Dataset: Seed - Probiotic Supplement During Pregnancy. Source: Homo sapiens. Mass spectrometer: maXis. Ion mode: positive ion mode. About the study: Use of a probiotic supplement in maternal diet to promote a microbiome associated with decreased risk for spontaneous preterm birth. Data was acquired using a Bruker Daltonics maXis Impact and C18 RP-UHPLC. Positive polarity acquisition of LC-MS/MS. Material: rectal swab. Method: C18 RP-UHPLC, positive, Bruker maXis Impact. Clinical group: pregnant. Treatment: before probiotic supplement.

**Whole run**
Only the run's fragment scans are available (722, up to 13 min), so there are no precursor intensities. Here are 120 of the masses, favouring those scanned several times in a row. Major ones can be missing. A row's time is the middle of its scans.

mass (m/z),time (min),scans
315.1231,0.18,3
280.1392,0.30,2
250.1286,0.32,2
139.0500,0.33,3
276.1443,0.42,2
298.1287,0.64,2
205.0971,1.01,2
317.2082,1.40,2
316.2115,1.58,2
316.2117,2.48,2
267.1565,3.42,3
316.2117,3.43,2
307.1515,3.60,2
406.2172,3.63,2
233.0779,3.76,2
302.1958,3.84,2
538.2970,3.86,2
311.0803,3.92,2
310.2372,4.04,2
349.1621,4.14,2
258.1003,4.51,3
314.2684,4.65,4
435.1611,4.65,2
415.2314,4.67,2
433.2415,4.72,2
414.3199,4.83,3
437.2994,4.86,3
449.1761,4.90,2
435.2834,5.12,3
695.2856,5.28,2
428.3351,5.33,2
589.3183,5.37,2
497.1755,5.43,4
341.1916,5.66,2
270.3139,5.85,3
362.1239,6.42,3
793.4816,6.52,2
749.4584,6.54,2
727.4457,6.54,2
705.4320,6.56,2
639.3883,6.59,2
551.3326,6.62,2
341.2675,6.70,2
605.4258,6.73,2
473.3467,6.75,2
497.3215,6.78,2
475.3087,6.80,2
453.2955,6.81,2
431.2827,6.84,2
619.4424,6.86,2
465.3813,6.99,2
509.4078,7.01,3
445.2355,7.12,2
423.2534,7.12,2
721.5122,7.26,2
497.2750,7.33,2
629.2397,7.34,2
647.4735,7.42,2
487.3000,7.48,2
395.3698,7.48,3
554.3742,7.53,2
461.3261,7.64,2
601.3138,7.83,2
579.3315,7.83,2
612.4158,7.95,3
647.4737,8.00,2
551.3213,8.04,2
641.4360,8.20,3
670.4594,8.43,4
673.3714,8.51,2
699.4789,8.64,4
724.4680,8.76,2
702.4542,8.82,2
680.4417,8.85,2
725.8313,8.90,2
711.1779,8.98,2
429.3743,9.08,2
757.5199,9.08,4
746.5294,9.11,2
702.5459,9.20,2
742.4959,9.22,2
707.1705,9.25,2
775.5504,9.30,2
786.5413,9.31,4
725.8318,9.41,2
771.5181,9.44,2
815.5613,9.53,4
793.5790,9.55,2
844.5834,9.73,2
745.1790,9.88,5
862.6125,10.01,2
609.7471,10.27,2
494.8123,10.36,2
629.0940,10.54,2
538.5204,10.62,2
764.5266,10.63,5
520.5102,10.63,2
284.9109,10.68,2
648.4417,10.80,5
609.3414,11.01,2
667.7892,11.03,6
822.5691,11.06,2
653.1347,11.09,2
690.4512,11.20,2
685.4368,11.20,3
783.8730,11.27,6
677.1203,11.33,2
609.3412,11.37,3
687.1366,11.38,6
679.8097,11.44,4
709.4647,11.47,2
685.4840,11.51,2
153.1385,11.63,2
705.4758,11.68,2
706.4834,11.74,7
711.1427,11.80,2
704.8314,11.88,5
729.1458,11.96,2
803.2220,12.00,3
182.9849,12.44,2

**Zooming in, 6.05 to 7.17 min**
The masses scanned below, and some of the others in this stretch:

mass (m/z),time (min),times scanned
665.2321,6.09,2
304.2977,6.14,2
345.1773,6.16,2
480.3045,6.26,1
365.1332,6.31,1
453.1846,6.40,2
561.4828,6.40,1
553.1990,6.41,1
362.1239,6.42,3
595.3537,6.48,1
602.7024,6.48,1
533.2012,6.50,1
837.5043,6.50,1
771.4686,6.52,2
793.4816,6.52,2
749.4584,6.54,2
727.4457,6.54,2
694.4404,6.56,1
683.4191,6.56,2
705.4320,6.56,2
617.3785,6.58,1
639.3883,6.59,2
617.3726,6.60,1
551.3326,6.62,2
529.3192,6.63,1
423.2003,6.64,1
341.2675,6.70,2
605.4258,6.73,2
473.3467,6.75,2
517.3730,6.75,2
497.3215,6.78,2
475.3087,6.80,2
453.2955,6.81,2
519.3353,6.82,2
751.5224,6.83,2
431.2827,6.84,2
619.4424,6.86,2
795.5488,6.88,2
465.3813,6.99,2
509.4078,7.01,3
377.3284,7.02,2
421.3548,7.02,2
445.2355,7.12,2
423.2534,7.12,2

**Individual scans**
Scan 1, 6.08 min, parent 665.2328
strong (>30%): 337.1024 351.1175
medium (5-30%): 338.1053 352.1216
Tentative formulas, best first: C28H41O18+ 0.10.

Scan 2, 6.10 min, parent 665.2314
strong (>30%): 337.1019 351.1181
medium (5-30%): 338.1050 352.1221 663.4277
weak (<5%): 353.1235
Tentative formulas, best first: C28H41O18+ 0.23.

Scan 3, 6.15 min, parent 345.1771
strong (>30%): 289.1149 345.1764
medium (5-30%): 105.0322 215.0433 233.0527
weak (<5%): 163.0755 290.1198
Likely formula C15H31O5P ([M+Na]+, ion C15H31NaO5P+). Confidence 0.78.
Peak assignments:
  163.0755 C10H11O2+
  215.0433 C7H13NaO4P+
  233.0527 C7H15NaO5P+
  289.1149 C11H23NaO5P+
  345.1764 C15H31NaO5P+ precursor
Possible structures for C15H31O5P [M+Na]+ (probability):
  46% butyl 3-dibutoxyphosphorylpropanoate, CCCCOC(=O)CCP(=O)(OCCCC)OCCCC
  7% butyl 2-dibutoxyphosphorylpropanoate, CCCCOC(=O)C(C)P(=O)(OCCCC)OCCCC
  47% other

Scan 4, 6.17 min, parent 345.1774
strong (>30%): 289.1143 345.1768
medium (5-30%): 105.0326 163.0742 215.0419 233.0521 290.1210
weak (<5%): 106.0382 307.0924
Likely formula C15H31O5P ([M+Na]+, ion C15H31NaO5P+). Confidence 0.73. Likely class: Organic phosphonic acids and derivatives. A better scan would help confirm this.
Peak assignments:
  215.0419 C7H13NaO4P+
  233.0521 C7H15NaO5P+
  289.1143 C11H23NaO5P+
  345.1768 C15H31NaO5P+ precursor
Possible structures for C15H31O5P [M+Na]+ (probability):
  33% butyl 3-dibutoxyphosphorylpropanoate, CCCCOC(=O)CCP(=O)(OCCCC)OCCCC
  5% butyl 2-dibutoxyphosphorylpropanoate, CCCCOC(=O)C(C)P(=O)(OCCCC)OCCCC
  62% other

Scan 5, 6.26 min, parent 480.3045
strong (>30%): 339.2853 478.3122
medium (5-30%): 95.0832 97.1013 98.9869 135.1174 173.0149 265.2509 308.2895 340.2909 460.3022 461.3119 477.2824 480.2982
Ion formula C23H47NO7P+; adduct and structure open.

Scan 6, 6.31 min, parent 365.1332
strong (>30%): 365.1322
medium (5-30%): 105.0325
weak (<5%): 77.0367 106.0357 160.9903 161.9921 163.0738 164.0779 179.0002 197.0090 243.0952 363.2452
[M+Na]+ of C20H22O5; best candidate, uncertain: Di(propylene glycol) dibenzoate, CC(COCC(C)OC(=O)c1ccccc1)OC(=O)c1ccccc1. Confidence 0.53. Likely class: Benzene and substituted derivatives.
Possible structures for C20H22O5 [M+Na]+ (probability):
  53% Di(propylene glycol) dibenzoate, CC(COCC(C)OC(=O)c1ccccc1)OC(=O)c1ccccc1
  16% 2-(2-benzoyloxypropoxy)propyl benzoate, CC(COC(=O)c1ccccc1)OCC(C)OC(=O)c1ccccc1
  7% 2-(1-benzoyloxypropan-2-yloxy)propyl benzoate, CC(COC(=O)c1ccccc1)OC(C)COC(=O)c1ccccc1
  24% other

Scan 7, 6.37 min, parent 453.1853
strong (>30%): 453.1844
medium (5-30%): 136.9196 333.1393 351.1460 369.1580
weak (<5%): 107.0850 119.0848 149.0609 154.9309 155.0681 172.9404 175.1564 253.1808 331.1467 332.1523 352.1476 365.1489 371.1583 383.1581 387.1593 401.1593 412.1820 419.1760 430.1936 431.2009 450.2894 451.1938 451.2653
Ion formula probably C24H30NaO7+. A better scan would help confirm this.

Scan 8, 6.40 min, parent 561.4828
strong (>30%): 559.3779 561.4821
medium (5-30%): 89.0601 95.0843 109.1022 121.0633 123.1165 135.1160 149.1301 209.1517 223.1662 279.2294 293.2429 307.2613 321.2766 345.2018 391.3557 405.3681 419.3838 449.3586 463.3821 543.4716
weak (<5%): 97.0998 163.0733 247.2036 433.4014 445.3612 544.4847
Ion formula probably C36H65O4+. A better scan would help confirm this. Confidence 0.72.
Peak assignments:
  95.0843 C7H11+
  97.0998 C7H13+
  109.1022 C8H13+
  121.0633 C8H9O+
  123.1165 C9H15+
  135.1160 C10H15+
  163.0733 C10H11O2+
  209.1517 C13H21O2+
  223.1662 C14H23O2+
  247.2036 C17H27O+
  279.2294 C18H31O2+
  307.2613 C20H35O2+
  321.2766 C21H37O2+
  391.3557 C26H47O2+
  405.3681 C27H49O2+
  419.3838 C28H51O2+
  433.4014 C29H53O2+
  449.3586 C28H49O4+
  463.3821 C29H51O4+
  543.4716 C36H63O3+
  561.4821 C36H65O4+ precursor

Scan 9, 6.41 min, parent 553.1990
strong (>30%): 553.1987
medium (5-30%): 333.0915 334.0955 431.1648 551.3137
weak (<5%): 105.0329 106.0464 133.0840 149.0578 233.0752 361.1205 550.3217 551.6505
Ion formula probably C28H34NaO10+. A better scan would help confirm this. Confidence 0.68.
Peak assignments:
  105.0329 C7H5O+
  133.0840 C6H13O3+
  233.0752 C11H14NaO4+
  333.0915 C15H18NaO7+
  553.1987 C28H34NaO10+ precursor

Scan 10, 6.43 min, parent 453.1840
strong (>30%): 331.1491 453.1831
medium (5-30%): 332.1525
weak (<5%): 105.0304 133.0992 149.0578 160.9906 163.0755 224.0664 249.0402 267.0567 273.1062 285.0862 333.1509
Ion formula probably C24H30NaO7+. A better scan would help confirm this. Confidence 0.60.
Peak assignments:
  105.0304 C5H6NaO+
  163.0755 C10H11O2+
  249.0402 C12H9O6+
  273.1062 C14H18NaO4+
  331.1491 C17H24NaO5+
  453.1831 C24H30NaO7+ precursor

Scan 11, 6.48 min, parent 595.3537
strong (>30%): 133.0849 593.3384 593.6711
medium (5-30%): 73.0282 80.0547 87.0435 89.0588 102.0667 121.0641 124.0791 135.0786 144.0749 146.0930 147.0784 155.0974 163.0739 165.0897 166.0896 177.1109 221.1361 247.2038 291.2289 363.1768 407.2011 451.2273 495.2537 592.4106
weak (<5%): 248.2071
Small ions: 144.0749 C5H10N3O2+, 89.0588 C4H9O2+, 87.0435 C4H7O2+, 73.0282 C3H5O2+. Possible markers: 89.0588 (polyethylene glycol unit).

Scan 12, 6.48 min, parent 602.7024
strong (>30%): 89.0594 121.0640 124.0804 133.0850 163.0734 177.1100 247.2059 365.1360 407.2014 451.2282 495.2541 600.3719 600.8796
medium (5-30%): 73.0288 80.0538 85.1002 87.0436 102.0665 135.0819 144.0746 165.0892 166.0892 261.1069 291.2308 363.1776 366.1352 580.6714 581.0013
Small ions: 144.0746 C5H10N3O2+, 89.0594 C4H9O2+, 87.0436 C4H7O2+, 85.1002 C6H13+, 73.0288 C3H5O2+. Possible markers: 89.0594 (polyethylene glycol unit).

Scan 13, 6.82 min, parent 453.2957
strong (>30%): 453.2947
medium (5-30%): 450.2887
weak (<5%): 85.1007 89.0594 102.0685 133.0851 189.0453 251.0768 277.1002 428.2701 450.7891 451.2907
Small ions: 89.0594 C4H9O2+, 85.1007 C6H13+. Possible markers: 89.0594 (polyethylene glycol unit).

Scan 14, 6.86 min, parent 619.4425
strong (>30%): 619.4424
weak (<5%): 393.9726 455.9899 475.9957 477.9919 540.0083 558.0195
Ion formula probably C31H64NaO10+. Another ion of the same compound would help confirm this.

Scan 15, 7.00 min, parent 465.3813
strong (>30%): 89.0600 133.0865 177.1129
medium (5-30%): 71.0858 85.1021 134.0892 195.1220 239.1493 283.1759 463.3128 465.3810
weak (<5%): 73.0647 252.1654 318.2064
Tentatively CCCCCCCCCCCCCOCCOCCOCCOCCOCCOCCO or a related isomer (C25H52O7, [M+H]+). Confidence 0.50. Likely class: Organooxygen compounds.
Peak assignments:
  71.0858 C5H11+
  73.0647 C4H9O+
  85.1021 C6H13+
  195.1220 C8H19O5+
  239.1493 C10H23O6+
  283.1759 C12H27O7+
  465.3810 C25H53O7+ precursor
Possible structures for C25H52O7 [M+H]+ (probability):
  42% CCCCCCCCCCCCCOCCOCCOCCOCCOCCOCCO
  5% CC(C)CCCCCCCCCCOCCOCCOCCOCCOCCOCCO
  53% other

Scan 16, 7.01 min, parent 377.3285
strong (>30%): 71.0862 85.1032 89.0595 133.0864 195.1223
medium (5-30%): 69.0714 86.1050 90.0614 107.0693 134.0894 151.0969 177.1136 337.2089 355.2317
Likely formula C21H44O5 ([M+H]+, ion C21H45O5+). Confidence 0.74.
Peak assignments:
  69.0714 C5H9+
  71.0862 C5H11+
  107.0693 C4H11O3+
  151.0969 C6H15O4+
  195.1223 C8H19O5+
Possible structures for C21H44O5 [M+H]+ (probability):
  44% 2-[2-[2-(2-tridecoxyethoxy)ethoxy]ethoxy]ethanol, CCCCCCCCCCCCCOCCOCCOCCOCCO
  56% other

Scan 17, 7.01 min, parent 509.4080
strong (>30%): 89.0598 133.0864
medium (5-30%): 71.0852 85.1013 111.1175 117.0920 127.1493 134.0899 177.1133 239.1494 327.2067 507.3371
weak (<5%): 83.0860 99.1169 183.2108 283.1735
Likely formula C27H56O8 ([M+H]+, ion C27H57O8+). A better scan would help confirm this. Confidence 0.85.
Peak assignments:
  71.0852 C5H11+
  83.0860 C6H11+
  85.1013 C6H13+
  99.1169 C7H15+
  111.1175 C8H15+
  117.0920 C6H13O2+
  127.1493 C9H19+
  183.2108 C13H27+
  239.1494 C10H23O6+
  283.1735 C12H27O7+
Possible structures for C27H56O8 [M+H]+ (probability):
  14% CCCCCCCCCCCCCOCCOCCOCCOCCOCCOCCOCCO
  6% CCCCCCCCCCCC(C)OCCOCCOCCOCCOCCOCCOCCO (in silico)
  3% CC(C)CCCCCCCCCCOCCOCCOCCOCCOCCOCCOCCO
  77% other

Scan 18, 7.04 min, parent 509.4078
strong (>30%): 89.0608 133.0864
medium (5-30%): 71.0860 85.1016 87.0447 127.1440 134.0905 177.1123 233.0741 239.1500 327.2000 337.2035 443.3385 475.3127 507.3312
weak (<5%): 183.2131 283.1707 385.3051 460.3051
Ion formula probably C27H57O8+. Confidence 0.52.
Peak assignments:
  71.0860 C5H11+
  85.1016 C6H13+
  87.0447 C4H7O2+
  239.1500 C10H23O6+
  327.2000 C14H31O8+
  443.3385 C25H47O6+
Possible structures for C27H56O8 [M+H]+ (probability):
  20% CCCCCCCCCCCCCOCCOCCOCCOCCOCCOCCOCCO
  4% CC(C)CCCCCCCCCCOCCOCCOCCOCCOCCOCCOCCO
  76% other

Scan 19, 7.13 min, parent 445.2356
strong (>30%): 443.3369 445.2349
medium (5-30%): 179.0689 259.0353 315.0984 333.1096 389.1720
Ion formula probably C20H39NaO7P+. A better scan would help confirm this.

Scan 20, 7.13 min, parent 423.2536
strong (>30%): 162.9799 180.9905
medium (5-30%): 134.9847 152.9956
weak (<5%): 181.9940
[M+H]+ of C20H39O7P; best candidate, uncertain: dibutyl 2-dibutoxyphosphorylbutanedioate, CCCCOC(=O)CC(C(=O)OCCCC)P(=O)(OCCCC)OCCCC. A better scan would help confirm this. Confidence 0.58.
Peak assignments:
  134.9847 C3H4O4P+
  152.9956 C3H6O5P+
  162.9799 C4H4O5P+
  180.9905 C4H6O6P+
Possible structures for C20H39O7P [M+H]+ (probability):
  58% dibutyl 2-dibutoxyphosphorylbutanedioate, CCCCOC(=O)CC(C(=O)OCCCC)P(=O)(OCCCC)OCCCC
  42% other

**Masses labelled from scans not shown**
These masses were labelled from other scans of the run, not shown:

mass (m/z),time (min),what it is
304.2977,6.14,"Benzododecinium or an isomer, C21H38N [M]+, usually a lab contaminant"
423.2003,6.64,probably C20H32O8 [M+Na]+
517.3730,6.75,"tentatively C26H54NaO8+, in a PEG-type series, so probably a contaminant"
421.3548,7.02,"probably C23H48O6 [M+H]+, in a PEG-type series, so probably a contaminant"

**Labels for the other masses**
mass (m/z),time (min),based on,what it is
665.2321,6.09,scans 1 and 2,not assigned
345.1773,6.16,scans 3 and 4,probably C15H31O5P [M+Na]+
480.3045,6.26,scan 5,probably C23H47NO7P+
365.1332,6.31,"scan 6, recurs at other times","tentatively Di(propylene glycol) dibenzoate, C20H22O5 [M+Na]+, usually a lab contaminant (perhaps background, or a peak's tail)"
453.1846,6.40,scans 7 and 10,tentatively C24H30NaO7+
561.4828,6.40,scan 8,tentatively C36H65O4+
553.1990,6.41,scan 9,tentatively C28H34NaO10+
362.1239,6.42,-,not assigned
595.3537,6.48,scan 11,not assigned
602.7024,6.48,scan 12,not assigned
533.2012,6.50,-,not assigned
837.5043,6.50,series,"probably a PEG-type polymer or detergent, one of a series with steps of C2H4O"
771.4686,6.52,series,"probably a PEG-type polymer or detergent, one of a series with steps of C2H4O"
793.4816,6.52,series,"probably a PEG-type polymer or detergent, one of a series with steps of C2H4O"
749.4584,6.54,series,"probably a PEG-type polymer or detergent, one of a series with steps of C2H4O"
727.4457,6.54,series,"probably a PEG-type polymer or detergent, one of a series with steps of C2H4O"
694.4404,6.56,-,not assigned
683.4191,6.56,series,"probably a PEG-type polymer or detergent, one of a series with steps of C2H4O"
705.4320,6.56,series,"probably a PEG-type polymer or detergent, one of a series with steps of C2H4O"
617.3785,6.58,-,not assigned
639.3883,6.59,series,"probably a PEG-type polymer or detergent, one of a series with steps of C2H4O"
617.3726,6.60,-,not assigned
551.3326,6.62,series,"probably a PEG-type polymer or detergent, one of a series with steps of C2H4O"
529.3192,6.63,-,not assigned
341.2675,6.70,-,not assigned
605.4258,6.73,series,"probably a PEG-type polymer or detergent, one of a series with steps of C2H4O"
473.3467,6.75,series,"probably a PEG-type polymer or detergent, one of a series with steps of C2H4O"
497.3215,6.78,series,"probably a PEG-type polymer or detergent, one of a series with steps of C2H4O"
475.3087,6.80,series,"probably a PEG-type polymer or detergent, one of a series with steps of C2H4O"
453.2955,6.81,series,"probably a PEG-type polymer or detergent, one of a series with steps of C2H4O"
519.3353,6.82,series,"probably a PEG-type polymer or detergent, one of a series with steps of C2H4O"
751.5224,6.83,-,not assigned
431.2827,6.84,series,"probably a PEG-type polymer or detergent, one of a series with steps of C2H4O"
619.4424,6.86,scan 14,tentatively C31H64NaO10+
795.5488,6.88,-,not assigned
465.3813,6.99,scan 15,"tentatively CCCCCCCCCCCCCOCCOCCOCCOCCOCCOCCO or an isomer, C25H52O7 [M+H]+, usually a lab contaminant"
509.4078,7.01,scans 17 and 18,"probably C27H56O8 [M+H]+, in a PEG-type series, so probably a contaminant"
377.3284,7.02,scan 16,"probably C21H44O5 [M+H]+, in a PEG-type series, so probably a contaminant"
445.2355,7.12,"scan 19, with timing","probably [M+Na]+ of the molecule that gives 423.2534 (tentatively dibutyl 2-dibutoxyphosphorylbutanedioate), usually a lab contaminant"
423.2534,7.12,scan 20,"tentatively dibutyl 2-dibutoxyphosphorylbutanedioate, C20H39O7P [M+H]+, usually a lab contaminant"

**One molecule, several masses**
- At 7.12 min, 2 masses probably come from one molecule, tentatively dibutyl 2-dibutoxyphosphorylbutanedioate (C20H39O7P), usually a lab contaminant: 423.2534 [M+H]+ and 445.2355 [M+Na]+.